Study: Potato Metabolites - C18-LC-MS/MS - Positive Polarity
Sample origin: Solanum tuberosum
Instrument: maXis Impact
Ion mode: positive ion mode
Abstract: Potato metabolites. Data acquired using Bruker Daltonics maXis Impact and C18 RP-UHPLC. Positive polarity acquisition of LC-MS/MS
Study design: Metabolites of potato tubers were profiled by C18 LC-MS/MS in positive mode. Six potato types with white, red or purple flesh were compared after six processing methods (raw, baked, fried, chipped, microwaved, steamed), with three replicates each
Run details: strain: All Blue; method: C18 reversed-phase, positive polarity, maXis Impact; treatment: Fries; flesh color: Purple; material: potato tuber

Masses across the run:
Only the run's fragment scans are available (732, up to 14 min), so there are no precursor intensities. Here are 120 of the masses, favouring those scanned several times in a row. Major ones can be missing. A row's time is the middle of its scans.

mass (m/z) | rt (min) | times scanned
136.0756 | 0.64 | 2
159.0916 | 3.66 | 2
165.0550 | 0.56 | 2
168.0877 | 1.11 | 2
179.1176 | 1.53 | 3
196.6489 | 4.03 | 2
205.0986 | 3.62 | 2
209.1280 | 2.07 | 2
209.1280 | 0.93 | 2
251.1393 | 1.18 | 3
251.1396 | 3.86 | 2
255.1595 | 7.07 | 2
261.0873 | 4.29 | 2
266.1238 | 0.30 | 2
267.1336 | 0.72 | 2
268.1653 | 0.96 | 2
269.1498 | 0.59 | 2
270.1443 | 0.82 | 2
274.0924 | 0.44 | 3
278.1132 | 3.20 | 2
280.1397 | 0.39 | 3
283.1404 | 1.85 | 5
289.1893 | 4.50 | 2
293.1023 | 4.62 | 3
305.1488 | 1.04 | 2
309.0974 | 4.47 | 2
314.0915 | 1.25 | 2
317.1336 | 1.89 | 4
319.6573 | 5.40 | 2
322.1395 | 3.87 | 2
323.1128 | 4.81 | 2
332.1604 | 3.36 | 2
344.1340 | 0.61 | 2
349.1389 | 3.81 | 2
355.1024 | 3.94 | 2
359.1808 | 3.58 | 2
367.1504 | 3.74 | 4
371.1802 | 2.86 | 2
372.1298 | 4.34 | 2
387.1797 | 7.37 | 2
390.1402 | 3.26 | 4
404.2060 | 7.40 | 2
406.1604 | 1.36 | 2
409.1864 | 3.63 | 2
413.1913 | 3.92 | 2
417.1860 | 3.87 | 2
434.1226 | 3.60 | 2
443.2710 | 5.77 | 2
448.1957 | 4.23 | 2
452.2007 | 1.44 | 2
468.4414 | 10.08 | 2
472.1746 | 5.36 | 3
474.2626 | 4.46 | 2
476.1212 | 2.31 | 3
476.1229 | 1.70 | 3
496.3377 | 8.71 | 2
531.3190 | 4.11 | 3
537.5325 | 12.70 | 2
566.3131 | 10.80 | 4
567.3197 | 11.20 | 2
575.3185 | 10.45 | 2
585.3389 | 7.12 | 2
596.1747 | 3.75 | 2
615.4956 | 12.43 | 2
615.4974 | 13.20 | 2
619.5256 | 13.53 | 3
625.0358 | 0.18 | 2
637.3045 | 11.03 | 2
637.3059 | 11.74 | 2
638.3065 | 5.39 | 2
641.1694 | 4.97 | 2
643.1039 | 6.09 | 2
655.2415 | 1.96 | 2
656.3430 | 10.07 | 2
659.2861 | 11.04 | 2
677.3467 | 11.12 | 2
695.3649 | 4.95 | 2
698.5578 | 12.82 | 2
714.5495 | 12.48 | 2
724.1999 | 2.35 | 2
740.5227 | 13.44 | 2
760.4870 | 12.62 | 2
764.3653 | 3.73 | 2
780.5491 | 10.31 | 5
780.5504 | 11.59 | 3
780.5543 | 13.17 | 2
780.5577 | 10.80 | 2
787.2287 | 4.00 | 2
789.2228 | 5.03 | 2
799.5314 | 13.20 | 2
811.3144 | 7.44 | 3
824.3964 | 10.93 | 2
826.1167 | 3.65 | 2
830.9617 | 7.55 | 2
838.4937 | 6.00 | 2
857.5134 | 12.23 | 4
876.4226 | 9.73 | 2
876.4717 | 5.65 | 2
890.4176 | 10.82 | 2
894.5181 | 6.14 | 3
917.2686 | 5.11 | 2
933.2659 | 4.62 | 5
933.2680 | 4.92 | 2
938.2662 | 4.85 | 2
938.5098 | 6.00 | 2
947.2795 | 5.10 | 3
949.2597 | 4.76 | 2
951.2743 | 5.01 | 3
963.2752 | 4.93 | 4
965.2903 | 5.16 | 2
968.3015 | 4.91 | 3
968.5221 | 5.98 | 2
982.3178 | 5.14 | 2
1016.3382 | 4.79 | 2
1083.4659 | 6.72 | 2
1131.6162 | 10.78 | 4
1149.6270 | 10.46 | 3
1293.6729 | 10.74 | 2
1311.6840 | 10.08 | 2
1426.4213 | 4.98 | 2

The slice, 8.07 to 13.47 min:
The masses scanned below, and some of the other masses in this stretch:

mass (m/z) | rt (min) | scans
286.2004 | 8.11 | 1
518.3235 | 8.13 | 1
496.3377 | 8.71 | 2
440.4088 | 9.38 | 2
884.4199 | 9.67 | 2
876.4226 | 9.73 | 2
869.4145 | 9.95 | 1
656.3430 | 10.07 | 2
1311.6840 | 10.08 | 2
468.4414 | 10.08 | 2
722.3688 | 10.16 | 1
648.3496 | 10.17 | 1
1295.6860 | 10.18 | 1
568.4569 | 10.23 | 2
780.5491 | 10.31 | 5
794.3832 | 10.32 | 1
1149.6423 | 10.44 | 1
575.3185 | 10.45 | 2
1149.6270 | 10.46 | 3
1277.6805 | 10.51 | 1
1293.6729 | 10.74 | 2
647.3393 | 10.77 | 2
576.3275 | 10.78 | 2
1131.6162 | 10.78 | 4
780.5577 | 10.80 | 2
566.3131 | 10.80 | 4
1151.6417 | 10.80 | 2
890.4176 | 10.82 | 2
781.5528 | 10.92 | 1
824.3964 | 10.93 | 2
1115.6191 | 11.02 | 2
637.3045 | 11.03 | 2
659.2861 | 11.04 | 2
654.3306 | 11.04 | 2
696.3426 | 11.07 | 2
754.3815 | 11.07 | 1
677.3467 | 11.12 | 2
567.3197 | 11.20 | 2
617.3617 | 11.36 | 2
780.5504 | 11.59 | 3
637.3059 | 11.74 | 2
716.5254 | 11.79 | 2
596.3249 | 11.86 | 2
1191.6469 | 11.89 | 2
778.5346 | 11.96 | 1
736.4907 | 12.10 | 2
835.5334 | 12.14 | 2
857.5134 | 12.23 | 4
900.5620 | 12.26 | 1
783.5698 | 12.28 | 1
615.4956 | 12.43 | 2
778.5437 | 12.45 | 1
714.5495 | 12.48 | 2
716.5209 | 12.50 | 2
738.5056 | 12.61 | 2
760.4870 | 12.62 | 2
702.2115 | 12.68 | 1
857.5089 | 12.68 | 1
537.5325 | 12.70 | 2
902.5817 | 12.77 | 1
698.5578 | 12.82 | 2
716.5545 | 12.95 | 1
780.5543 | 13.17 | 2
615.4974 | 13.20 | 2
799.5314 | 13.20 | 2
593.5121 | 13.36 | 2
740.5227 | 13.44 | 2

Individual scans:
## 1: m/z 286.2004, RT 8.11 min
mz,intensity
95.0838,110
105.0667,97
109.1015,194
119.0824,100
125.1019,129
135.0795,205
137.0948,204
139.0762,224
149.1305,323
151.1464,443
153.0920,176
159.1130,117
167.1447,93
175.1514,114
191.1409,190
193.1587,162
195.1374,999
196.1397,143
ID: Likely formula C15H24O4 ([M+NH4]+, ion C15H28NO4+).
Peak assignments:
- 95.0838 C7H11+ (C8H17NO4 lost)
- 109.1015 C8H13+ (C7H15NO4 lost)
- 135.0795 C9H11O+
- 137.0948 C9H13O+ (C6H15NO3 lost)
- 139.0762 C8H11O2+ (C7H17NO2 lost)
- 151.1464 C11H19+ (C4H9NO4 lost)
- 153.0920 C9H13O2+ (C6H15NO2 lost)
- 191.1409 C13H19O+
- 193.1587 C13H21O+ (C2H7NO3 lost)
- 195.1374 C12H19O2+ (C3H9NO2 lost)

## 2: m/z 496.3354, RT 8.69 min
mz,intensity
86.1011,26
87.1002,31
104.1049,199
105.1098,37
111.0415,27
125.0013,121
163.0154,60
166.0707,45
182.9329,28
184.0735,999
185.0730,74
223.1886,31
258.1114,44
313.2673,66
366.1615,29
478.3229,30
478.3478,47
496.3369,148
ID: Composition C24H51NO7P+; not identified further. Likely class: Glycerophospholipids.
Peak assignments:
- 125.0013 C2H6O4P+
- 163.0154 C5H8O4P+
- 496.3369 precursor

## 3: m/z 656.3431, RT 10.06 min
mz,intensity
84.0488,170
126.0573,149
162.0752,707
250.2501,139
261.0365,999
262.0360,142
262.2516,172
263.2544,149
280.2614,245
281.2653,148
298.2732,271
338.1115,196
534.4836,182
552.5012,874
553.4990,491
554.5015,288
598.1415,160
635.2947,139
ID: Unassigned.

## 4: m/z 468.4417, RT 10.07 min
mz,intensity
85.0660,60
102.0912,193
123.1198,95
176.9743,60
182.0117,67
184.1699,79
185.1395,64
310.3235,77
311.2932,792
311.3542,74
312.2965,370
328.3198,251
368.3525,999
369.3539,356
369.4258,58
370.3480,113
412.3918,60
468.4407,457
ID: Tentatively CCCCCCCCCCCCCCCCCC(=O)OCCN1C(C)(C)CC(O)CC1(C)C or a related isomer (C29H57NO3, [M+H]+). Likely class: Fatty Acyls.
Peak assignments:
- 85.0660 C5H9O+
- 102.0912 C5H12NO+
- 184.1699 C11H22NO+
- 311.2932 C20H39O2+ (C9H19NO lost)
- 328.3198 C20H42NO2+ (C9H16O lost)
- 368.3525 C23H46NO2+ (C6H12O lost)
- 370.3480 C26H44N+
- 468.4407 precursor

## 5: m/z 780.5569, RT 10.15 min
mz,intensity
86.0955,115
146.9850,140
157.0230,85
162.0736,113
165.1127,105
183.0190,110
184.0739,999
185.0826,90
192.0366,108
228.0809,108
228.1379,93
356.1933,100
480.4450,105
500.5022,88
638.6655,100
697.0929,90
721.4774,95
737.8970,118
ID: Likely formula C44H78NO8P ([M+H]+, ion C44H79NO8P+). Likely class: Glycerophospholipids.
Peak assignments:
- 86.0955 C5H12N+
- 146.9850 C4H4O4P+
- 165.1127 C7H17O4+
- 183.0190 C8H8O3P+
- 228.0809 C17H10N+
- 500.5022 C31H66NO3+
- 721.4774 C41H70O8P+ (C3H9N lost)

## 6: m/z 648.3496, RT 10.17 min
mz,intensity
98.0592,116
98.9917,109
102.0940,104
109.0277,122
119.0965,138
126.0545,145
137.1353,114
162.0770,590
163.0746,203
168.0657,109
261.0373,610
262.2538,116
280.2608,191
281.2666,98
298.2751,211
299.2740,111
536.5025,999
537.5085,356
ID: Not annotated.

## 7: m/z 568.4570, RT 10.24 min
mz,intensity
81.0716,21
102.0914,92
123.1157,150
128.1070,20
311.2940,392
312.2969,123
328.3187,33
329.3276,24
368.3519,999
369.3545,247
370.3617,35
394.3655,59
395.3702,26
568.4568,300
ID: Likely formula C33H61NO6 ([M+H]+, ion C33H62NO6+).
Peak assignments:
- 102.0914 C5H12NO+
- 123.1157 C9H15+
- 311.2940 C20H39O2+
- 368.3519 C23H46NO2+
- 394.3655 C25H48NO2+ (C8H14O4 lost)
- 568.4568 precursor
Ranked candidates for C33H61NO6 [M+H]+:
- CCCCCCCCCCCCCCCCCC(=O)OCCN1C(C)(C)CC(OC(=O)CCC(=O)O)CC1(C)C (in silico) 21%
- other 79%

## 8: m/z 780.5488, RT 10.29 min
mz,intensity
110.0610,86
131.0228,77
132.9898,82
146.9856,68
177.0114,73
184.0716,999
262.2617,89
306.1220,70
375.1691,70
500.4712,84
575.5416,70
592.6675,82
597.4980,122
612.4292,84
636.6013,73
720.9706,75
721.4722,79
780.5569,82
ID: Likely formula C44H78NO8P ([M+H]+, ion C44H79NO8P+). Likely class: Glycerophospholipids.
Peak assignments:
- 110.0610 C6H8NO+
- 146.9856 C4H4O4P+
- 184.0716 C5H15NO4P+
- 375.1691 C21H28O4P+
- 575.5416 C38H71O3+
- 721.4722 C41H70O8P+ (C3H9N lost)
- 780.5569 precursor

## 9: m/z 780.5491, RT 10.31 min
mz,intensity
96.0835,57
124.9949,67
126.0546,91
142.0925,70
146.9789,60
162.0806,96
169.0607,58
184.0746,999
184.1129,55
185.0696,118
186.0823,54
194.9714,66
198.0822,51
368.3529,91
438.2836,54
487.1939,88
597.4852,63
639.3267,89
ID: Likely formula C44H78NO8P ([M+H]+, ion C44H79NO8P+). Likely class: Glycerophospholipids.
Peak assignments:
- 126.0546 C6H8NO2+
- 169.0607 C5H14O4P+
- 184.1129 C13H14N+
- 368.3529 C23H46NO2+

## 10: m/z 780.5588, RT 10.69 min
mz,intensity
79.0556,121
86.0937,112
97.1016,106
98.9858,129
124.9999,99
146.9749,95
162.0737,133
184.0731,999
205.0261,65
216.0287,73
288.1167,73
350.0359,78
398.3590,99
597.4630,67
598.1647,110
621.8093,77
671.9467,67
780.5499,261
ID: Probably PC 36:5, C44H78NO8P, as [M+H]+.
Peak assignments:
- 79.0556 C6H7+
- 97.1016 C7H13+
- 124.9999 C2H6O4P+
- 184.0731 C5H15NO4P+
- 398.3590 C24H48NO3+
- 780.5499 precursor

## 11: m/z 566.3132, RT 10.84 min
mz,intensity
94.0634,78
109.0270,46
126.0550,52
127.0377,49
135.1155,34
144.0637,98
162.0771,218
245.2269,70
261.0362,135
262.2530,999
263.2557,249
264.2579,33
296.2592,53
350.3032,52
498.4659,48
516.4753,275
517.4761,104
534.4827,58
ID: Tentative formulas, best first: C28H49NNaO7S+ 0.08.

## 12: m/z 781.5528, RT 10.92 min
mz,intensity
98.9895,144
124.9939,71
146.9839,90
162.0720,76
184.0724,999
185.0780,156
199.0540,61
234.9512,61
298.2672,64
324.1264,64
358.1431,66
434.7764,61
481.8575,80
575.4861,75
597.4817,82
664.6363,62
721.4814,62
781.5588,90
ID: Probably PC 36:5, C44H78NO8P, as [M+H]+. What was isolated is the M+1 isotope of that ion.

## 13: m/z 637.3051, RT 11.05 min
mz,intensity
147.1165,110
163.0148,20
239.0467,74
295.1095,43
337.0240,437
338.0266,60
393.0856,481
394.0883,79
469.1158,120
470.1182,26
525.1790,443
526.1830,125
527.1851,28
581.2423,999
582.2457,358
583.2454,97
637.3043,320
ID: Ion formula probably C33H51O8P2+.
Peak assignments:
- 147.1165 C11H15+
- 393.0856 C15H23O8P2+
- 469.1158 C21H27O8P2+ (C12H24 lost)
- 525.1790 C25H35O8P2+ (C8H16 lost)
- 581.2423 C29H43O8P2+ (C4H8 lost)
- 637.3043 precursor

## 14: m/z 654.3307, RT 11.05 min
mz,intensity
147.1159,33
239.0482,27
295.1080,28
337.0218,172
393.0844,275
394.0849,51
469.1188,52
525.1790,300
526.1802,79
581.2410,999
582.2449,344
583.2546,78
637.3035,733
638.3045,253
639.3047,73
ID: Ion formula probably C33H54NO8P2+. The call may need more than this one scan.
Peak assignments:
- 393.0844 C15H23O8P2+
- 469.1188 C21H27O8P2+ (C12H27N lost)
- 525.1790 C25H35O8P2+ (C8H19N lost)
- 581.2410 C29H43O8P2+ (C4H11N lost)
- 583.2546 C29H45O8P2+ (C4H9N lost)
- 637.3035 C33H51O8P2+ (NH3 lost)

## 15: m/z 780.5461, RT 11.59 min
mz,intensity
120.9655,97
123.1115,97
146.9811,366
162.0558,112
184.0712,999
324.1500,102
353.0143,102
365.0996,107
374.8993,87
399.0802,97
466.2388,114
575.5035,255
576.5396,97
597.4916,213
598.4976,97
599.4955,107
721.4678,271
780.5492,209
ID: Probably PC 36:5, C44H78NO8P, as [M+H]+. A better scan would help confirm this.
Peak assignments:
- 162.0558 C9H8NO2+
- 184.0712 C5H15NO4P+
- 575.5035 C37H67O4+
- 597.4916 C39H65O4+ (C5H14NO4P lost)
- 780.5492 precursor

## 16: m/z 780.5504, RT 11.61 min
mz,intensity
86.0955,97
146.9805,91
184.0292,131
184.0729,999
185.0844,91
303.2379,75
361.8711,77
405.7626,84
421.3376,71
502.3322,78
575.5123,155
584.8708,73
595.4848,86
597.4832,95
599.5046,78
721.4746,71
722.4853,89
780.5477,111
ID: Probably PC 36:5, C44H78NO8P, as [M+H]+.
Peak assignments:
- 86.0955 C5H12N+
- 184.0729 C5H15NO4P+
- 599.5046 C39H67O4+ (C5H12NO4P lost)
- 721.4746 C41H70O8P+ (C3H9N lost)

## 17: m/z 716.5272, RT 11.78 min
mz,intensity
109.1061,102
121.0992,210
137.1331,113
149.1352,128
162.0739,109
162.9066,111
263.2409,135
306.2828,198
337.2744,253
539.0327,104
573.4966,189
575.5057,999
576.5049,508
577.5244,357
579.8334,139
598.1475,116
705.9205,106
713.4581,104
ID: Probably PE 34:2, C39H74NO8P, as [M+H]+.
Peak assignments:
- 137.1331 C10H17+
- 337.2744 C21H37O3+
- 573.4966 C34H70O4P+ (C5H5NO4 lost)
- 575.5057 C37H67O4+ (C2H8NO4P lost)
- 576.5049 C33H71NO4P+ (C6H4O4 lost)

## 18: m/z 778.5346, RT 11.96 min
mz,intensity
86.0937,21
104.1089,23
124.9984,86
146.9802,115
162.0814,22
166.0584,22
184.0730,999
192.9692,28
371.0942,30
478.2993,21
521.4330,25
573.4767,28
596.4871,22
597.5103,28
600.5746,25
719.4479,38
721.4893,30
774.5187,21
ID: Likely formula C44H76NO8P ([M+H]+, ion C44H77NO8P+). Likely class: Glycerophospholipids.
Peak assignments:
- 124.9984 C2H6O4P+
- 184.0730 C5H15NO4P+

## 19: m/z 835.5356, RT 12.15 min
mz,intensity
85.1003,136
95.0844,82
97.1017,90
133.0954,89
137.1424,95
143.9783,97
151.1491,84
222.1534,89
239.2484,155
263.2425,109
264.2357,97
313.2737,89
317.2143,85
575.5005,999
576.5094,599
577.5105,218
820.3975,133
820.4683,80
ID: Probably PI 34:2, C43H79O13P, as [M+H]+.
Peak assignments:
- 85.1003 C6H13+
- 95.0844 C7H11+
- 97.1017 C7H13+
- 151.1491 C11H19+
- 313.2737 C19H37O3+
- 575.5005 C37H67O4+

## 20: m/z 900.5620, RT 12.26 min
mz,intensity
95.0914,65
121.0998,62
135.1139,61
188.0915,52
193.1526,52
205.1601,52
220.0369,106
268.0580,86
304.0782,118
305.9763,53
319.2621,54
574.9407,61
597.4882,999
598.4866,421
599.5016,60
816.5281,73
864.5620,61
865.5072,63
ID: Ion formula probably C47H83NO13P+.
Peak assignments:
- 121.0998 C9H13+
- 188.0915 C8H14NO4+
- 205.1601 C14H21O+
- 319.2621 C21H35O2+
- 599.5016 C39H67O4+

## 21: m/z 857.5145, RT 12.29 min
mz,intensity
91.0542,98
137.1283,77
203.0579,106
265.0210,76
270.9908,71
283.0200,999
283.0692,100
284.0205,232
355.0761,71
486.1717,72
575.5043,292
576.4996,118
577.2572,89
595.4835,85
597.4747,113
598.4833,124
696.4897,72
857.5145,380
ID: Likely formula C43H79O13P ([M+Na]+, ion C43H79NaO13P+). Likely class: Glycerophospholipids.
Peak assignments:
- 91.0542 C7H7+
- 857.5145 precursor

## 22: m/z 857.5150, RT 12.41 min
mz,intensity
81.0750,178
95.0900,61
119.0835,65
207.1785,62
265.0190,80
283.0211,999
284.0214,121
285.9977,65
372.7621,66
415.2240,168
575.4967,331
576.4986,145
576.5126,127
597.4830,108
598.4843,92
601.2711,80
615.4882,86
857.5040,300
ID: Probably PI 34:2, C43H79O13P, as [M+Na]+.
Peak assignments:
- 601.2711 C27H47NaO11P+
- 857.5040 precursor

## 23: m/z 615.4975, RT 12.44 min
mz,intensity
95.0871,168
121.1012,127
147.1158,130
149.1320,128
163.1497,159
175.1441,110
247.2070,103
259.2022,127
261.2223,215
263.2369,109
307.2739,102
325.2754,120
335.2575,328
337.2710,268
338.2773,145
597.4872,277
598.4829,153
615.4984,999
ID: Likely formula C39H66O5 ([M+H]+, ion C39H67O5+). Likely class: Glycerolipids.
Peak assignments:
- 95.0871 C7H11+
- 121.1012 C9H13+
- 147.1158 C11H15+
- 149.1320 C11H17+
- 247.2070 C17H27O+
- 261.2223 C18H29O+
- 263.2369 C18H31O+
- 325.2754 C20H37O3+
- 335.2575 C21H35O3+
- 337.2710 C21H37O3+
- 597.4872 C39H65O4+ (H2O lost)
- 615.4984 precursor

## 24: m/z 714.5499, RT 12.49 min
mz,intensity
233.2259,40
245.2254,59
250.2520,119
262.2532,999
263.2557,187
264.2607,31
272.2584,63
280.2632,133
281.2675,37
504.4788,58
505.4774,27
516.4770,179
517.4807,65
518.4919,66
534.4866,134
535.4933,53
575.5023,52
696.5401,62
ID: Tentatively the lipid HexCer 34:2;O3 (C40H75NO9, [M+H]+).
Peak assignments:
- 233.2259 C17H29+
- 245.2254 C18H29+
- 250.2520 C17H32N+
- 262.2532 C18H32N+
- 272.2584 C16H34NO2+
- 280.2632 C18H34NO+
- 504.4788 C33H62NO2+
- 516.4770 C34H62NO2+ (C6H14O7 lost)
- 518.4919 C34H64NO2+ (C6H12O7 lost)
- 534.4866 C34H64NO3+ (C6H12O6 lost)
- 575.5023 C37H67O4+ (C3H9NO5 lost)
- 696.5401 C40H74NO8+ (H2O lost)

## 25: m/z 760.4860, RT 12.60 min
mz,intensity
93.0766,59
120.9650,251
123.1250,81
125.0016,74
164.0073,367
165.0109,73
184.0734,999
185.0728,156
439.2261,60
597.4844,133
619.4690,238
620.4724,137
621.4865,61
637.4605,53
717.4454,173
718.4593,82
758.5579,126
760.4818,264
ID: Composition C41H72NNaO8P+; not identified further. Likely class: Glycerophospholipids.
Peak assignments:
- 164.0073 C2H8NNaO4P+
- 717.4454 C39H67NaO8P+ (C2H5N lost)
- 760.4818 precursor

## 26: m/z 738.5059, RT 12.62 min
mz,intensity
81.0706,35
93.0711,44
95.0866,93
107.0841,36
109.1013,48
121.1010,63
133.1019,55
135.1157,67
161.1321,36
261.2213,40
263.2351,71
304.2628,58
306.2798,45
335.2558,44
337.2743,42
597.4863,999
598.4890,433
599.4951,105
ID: Probably PE 34:2, C39H74NO8P, as [M+Na]+. Another ion of the same compound would help confirm this.
Peak assignments:
- 93.0711 C7H9+
- 95.0866 C7H11+
- 109.1013 C8H13+
- 121.1010 C9H13+
- 133.1019 C10H13+
- 306.2798 C20H36NO+

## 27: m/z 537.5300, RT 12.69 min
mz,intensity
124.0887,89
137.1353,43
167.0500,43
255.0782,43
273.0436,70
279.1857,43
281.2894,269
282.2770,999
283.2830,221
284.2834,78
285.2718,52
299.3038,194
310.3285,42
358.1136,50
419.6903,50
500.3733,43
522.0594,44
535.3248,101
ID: [M+H]+ of C34H68N2O2; probably N-[2-(hexadecanoylamino)ethyl]hexadecanamide, CCCCCCCCCCCCCCCC(=O)NCCNC(=O)CCCCCCCCCCCCCCC or a near isomer.
Peak assignments:
- 282.2770 C18H36NO+
- 299.3038 C18H39N2O+

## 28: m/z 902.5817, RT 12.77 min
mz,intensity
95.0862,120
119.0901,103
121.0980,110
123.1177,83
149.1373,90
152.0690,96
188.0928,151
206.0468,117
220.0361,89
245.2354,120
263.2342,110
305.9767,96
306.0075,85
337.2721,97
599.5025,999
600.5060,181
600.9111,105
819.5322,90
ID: Tentatively the lipid PI 38:5 (C47H81O13P, [M+NH4]+). A better scan would help confirm this.
Peak assignments:
- 95.0862 C7H11+
- 123.1177 C9H15+
- 152.0690 C8H10NO2+
- 188.0928 C8H14NO4+
- 220.0361 C7H11NO5P+
- 263.2342 C18H31O+
- 337.2721 C21H37O3+
- 599.5025 C39H67O4+

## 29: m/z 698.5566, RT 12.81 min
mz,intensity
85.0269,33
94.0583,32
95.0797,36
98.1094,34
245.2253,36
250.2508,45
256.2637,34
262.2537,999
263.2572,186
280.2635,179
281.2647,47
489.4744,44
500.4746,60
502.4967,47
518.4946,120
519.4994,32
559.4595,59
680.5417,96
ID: Likely formula C40H75NO8 ([M+H]+, ion C40H76NO8+). Likely class: Sphingolipids.
Peak assignments:
- 250.2508 C17H32N+
- 262.2537 C18H32N+
- 280.2635 C18H34NO+
- 502.4967 C34H64NO+ (C6H12O7 lost)
- 518.4946 C34H64NO2+ (C6H12O6 lost)
- 559.4595 C32H63O7+ (C8H13NO lost)
- 680.5417 C40H74NO7+ (H2O lost)

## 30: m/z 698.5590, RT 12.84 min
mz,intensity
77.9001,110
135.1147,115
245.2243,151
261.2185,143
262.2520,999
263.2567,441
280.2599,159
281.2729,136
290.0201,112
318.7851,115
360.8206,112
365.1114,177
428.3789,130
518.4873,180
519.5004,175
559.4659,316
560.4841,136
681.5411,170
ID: Probably HexCer 34:2;O2, C40H75NO8, as [M+H]+.

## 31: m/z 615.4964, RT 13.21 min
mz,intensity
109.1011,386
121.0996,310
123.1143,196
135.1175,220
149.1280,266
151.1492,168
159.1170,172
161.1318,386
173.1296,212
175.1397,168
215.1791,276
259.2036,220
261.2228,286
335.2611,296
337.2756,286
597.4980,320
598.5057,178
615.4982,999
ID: Ion formula probably C39H67O5+.
Peak assignments:
- 109.1011 C8H13+
- 121.0996 C9H13+
- 135.1175 C10H15+
- 151.1492 C11H19+
- 159.1170 C12H15+
- 161.1318 C12H17+
- 215.1791 C16H23+
- 259.2036 C18H27O+
- 261.2228 C18H29O+
- 335.2611 C21H35O3+
- 337.2756 C21H37O3+
- 615.4982 precursor

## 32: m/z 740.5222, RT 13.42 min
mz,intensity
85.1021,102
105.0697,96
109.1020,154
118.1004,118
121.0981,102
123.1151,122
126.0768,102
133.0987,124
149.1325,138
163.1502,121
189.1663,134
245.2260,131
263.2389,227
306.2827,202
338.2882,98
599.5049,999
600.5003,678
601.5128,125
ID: Level 3: PE 36:4 | C41H74NO8P | [M+H]+. Only the total of carbons and double bonds is known.
Peak assignments:
- 85.1021 C6H13+
- 105.0697 C8H9+
- 109.1020 C8H13+
- 123.1151 C9H15+
- 149.1325 C11H17+
- 245.2260 C18H29+
- 263.2389 C18H31O+
- 599.5049 C39H67O4+ (C2H8NO4P lost)
- 600.5003 C38H66NO4+ (C3H9O4P lost)

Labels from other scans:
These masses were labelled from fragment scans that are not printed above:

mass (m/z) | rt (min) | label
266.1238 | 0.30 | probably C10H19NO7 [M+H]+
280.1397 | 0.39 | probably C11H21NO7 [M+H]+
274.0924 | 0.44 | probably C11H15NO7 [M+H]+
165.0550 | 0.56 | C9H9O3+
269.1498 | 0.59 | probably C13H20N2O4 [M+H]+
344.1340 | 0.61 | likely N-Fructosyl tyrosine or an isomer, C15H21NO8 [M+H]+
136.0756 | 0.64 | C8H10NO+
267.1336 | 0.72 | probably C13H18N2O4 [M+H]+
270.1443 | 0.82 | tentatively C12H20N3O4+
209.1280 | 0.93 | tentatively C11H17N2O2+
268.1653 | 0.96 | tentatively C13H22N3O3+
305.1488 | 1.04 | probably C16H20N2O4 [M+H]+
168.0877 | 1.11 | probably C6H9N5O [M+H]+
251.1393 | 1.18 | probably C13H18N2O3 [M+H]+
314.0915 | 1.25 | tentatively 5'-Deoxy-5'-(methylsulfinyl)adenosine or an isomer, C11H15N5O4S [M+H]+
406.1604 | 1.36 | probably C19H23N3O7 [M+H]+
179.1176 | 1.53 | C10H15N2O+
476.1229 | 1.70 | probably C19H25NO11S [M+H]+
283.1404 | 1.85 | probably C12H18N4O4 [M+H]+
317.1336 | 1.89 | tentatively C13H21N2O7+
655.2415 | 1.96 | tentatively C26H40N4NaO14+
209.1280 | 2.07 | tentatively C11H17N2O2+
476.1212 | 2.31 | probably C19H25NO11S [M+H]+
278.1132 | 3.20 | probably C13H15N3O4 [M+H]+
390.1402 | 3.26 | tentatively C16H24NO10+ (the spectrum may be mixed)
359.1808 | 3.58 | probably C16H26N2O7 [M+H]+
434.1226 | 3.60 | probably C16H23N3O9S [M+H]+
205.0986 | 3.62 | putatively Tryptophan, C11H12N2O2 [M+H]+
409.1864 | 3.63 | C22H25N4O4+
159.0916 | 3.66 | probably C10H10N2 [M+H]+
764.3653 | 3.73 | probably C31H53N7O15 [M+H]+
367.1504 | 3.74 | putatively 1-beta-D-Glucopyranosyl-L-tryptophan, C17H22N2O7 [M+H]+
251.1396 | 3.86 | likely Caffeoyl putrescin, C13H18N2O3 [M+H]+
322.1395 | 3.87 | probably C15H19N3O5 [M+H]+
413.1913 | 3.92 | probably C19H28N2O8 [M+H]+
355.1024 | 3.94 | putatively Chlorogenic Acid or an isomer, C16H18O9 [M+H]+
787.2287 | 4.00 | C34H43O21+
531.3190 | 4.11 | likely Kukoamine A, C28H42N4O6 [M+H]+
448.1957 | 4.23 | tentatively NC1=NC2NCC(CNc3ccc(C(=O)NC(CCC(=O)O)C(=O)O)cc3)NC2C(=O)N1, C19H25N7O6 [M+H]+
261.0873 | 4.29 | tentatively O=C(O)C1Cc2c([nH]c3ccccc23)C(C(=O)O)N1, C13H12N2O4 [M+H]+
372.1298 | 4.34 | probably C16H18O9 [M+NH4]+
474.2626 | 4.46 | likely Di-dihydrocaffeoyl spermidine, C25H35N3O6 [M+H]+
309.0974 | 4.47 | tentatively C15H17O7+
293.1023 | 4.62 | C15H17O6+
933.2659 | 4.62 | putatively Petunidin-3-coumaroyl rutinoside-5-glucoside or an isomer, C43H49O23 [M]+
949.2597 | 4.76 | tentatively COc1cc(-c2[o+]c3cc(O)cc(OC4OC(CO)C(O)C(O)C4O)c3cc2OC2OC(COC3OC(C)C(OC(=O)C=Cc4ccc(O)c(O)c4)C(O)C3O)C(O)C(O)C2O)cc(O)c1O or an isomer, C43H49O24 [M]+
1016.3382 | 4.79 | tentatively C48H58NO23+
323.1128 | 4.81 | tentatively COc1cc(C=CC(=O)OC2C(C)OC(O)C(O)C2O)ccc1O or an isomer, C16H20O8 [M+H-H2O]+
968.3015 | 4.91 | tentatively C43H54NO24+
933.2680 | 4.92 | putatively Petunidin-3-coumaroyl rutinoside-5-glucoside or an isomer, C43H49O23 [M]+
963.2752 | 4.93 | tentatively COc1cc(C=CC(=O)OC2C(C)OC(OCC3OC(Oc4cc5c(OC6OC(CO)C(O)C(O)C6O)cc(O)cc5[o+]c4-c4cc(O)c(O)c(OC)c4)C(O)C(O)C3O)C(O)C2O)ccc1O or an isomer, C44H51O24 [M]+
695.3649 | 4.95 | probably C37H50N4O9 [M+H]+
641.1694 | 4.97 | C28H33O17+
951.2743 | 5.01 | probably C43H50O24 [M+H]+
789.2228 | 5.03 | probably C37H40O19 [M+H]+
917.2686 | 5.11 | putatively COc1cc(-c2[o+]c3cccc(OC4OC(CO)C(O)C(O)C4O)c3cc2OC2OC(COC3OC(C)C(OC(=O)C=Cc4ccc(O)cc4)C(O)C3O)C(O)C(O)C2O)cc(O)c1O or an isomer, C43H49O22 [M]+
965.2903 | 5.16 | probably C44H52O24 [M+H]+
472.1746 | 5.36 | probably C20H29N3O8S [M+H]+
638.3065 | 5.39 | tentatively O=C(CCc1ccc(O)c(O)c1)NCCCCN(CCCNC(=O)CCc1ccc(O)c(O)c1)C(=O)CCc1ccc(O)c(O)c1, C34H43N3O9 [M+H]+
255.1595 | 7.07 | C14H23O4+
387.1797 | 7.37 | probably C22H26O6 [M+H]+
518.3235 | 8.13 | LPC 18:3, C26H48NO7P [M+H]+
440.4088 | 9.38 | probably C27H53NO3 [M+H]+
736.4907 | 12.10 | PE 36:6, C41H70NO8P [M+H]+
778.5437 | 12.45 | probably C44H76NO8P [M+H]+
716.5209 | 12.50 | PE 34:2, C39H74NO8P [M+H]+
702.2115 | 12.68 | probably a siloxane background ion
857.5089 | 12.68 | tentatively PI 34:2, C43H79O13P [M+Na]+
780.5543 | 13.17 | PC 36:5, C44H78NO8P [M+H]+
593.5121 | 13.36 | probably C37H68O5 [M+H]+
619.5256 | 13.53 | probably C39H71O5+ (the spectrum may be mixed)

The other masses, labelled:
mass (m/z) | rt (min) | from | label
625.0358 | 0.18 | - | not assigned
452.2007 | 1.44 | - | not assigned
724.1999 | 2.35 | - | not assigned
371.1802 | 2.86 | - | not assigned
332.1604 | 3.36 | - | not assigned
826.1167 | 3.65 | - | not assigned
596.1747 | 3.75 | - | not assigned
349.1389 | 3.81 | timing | probably [M+H-H2O]+ of the molecule that gives 367.1504 (putatively 1-beta-D-Glucopyranosyl-L-tryptophan)
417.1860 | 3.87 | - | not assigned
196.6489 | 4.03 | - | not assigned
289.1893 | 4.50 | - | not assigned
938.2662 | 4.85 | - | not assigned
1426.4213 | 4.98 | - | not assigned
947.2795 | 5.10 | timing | probably [M+H-H2O]+ of the molecule that gives 965.2903 (C44H52O24)
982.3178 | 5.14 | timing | probably [M+NH4]+ of the molecule that gives 965.2903 (C44H52O24)
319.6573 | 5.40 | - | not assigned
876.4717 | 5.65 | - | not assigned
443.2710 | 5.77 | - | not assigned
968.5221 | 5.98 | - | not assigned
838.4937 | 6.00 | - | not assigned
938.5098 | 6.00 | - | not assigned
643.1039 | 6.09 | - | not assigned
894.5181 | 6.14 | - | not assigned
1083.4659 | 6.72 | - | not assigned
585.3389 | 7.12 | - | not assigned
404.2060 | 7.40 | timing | probably [M+NH4]+ of the molecule that gives 387.1797 (C22H26O6)
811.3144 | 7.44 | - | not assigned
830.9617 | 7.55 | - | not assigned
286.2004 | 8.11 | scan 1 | probably C15H24O4 [M+NH4]+
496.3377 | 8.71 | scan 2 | C24H51NO7P+
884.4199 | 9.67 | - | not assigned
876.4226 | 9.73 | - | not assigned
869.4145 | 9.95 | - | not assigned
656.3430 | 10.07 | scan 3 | not assigned
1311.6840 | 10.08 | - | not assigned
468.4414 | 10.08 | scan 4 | tentatively CCCCCCCCCCCCCCCCCC(=O)OCCN1C(C)(C)CC(O)CC1(C)C or an isomer, C29H57NO3 [M+H]+, usually a lab contaminant
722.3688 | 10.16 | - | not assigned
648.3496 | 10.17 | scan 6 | not assigned
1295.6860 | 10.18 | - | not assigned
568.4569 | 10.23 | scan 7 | probably C33H61NO6 [M+H]+
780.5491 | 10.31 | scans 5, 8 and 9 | probably C44H78NO8P [M+H]+
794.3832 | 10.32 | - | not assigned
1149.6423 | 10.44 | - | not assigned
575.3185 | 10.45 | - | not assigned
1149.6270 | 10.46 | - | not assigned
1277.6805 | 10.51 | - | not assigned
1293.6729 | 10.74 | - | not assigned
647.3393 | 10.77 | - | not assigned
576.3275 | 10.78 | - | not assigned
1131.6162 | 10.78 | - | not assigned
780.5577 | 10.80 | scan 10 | likely PC 36:5, C44H78NO8P [M+H]+
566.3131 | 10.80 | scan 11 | not assigned
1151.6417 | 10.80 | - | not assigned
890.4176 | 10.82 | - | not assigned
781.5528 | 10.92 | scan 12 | perhaps an isotope peak of C44H79NO8P+
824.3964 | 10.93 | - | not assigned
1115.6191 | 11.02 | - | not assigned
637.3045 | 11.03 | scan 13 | tentatively C33H51O8P2+
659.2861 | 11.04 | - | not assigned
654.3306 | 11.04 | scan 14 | tentatively C33H54NO8P2+
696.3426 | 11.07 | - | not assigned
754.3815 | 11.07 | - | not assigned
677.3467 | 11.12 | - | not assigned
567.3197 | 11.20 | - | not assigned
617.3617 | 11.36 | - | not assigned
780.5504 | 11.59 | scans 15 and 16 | likely PC 36:5, C44H78NO8P [M+H]+
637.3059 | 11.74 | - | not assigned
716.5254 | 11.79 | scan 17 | likely PE 34:2, C39H74NO8P [M+H]+
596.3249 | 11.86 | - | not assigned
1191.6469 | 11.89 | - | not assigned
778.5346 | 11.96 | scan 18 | probably C44H76NO8P [M+H]+
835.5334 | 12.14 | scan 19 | likely PI 34:2, C43H79O13P [M+H]+
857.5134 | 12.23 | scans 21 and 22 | likely PI 34:2, C43H79O13P [M+Na]+
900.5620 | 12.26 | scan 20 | tentatively C47H83NO13P+
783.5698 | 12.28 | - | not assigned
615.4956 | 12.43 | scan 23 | probably C39H66O5 [M+H]+
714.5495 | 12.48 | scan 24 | tentatively HexCer 34:2;O3, C40H75NO9 [M+H]+
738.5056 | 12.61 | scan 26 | likely PE 34:2, C39H74NO8P [M+Na]+
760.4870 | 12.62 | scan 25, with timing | C41H72NNaO8P+, though it may just be [M+2Na-H]+ of the molecule that gives 738.5056 (likely PE 34:2)
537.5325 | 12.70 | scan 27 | likely N-[2-(hexadecanoylamino)ethyl]hexadecanamide or an isomer, C34H68N2O2 [M+H]+, usually a lab contaminant
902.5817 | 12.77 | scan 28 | tentatively PI 38:5, C47H81O13P [M+NH4]+
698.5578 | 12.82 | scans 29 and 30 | likely HexCer 34:2;O2, C40H75NO8 [M+H]+
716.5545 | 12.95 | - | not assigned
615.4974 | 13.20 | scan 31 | tentatively C39H67O5+
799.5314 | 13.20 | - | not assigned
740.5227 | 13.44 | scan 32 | PE 36:4, C41H74NO8P [M+H]+

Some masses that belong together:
- At 3.74 min, 2 masses probably come from one molecule, putatively 1-beta-D-Glucopyranosyl-L-tryptophan (C17H22N2O7): 367.1504 [M+H]+ and 349.1389 [M+H-H2O]+.
- At 5.16 min, 3 masses probably come from one molecule, C44H52O24: 965.2903 [M+H]+, 982.3178 [M+NH4]+ and 947.2795 [M+H-H2O]+.
- At 7.37 min, 2 masses probably come from one molecule, C22H26O6: 387.1797 [M+H]+ and 404.2060 [M+NH4]+.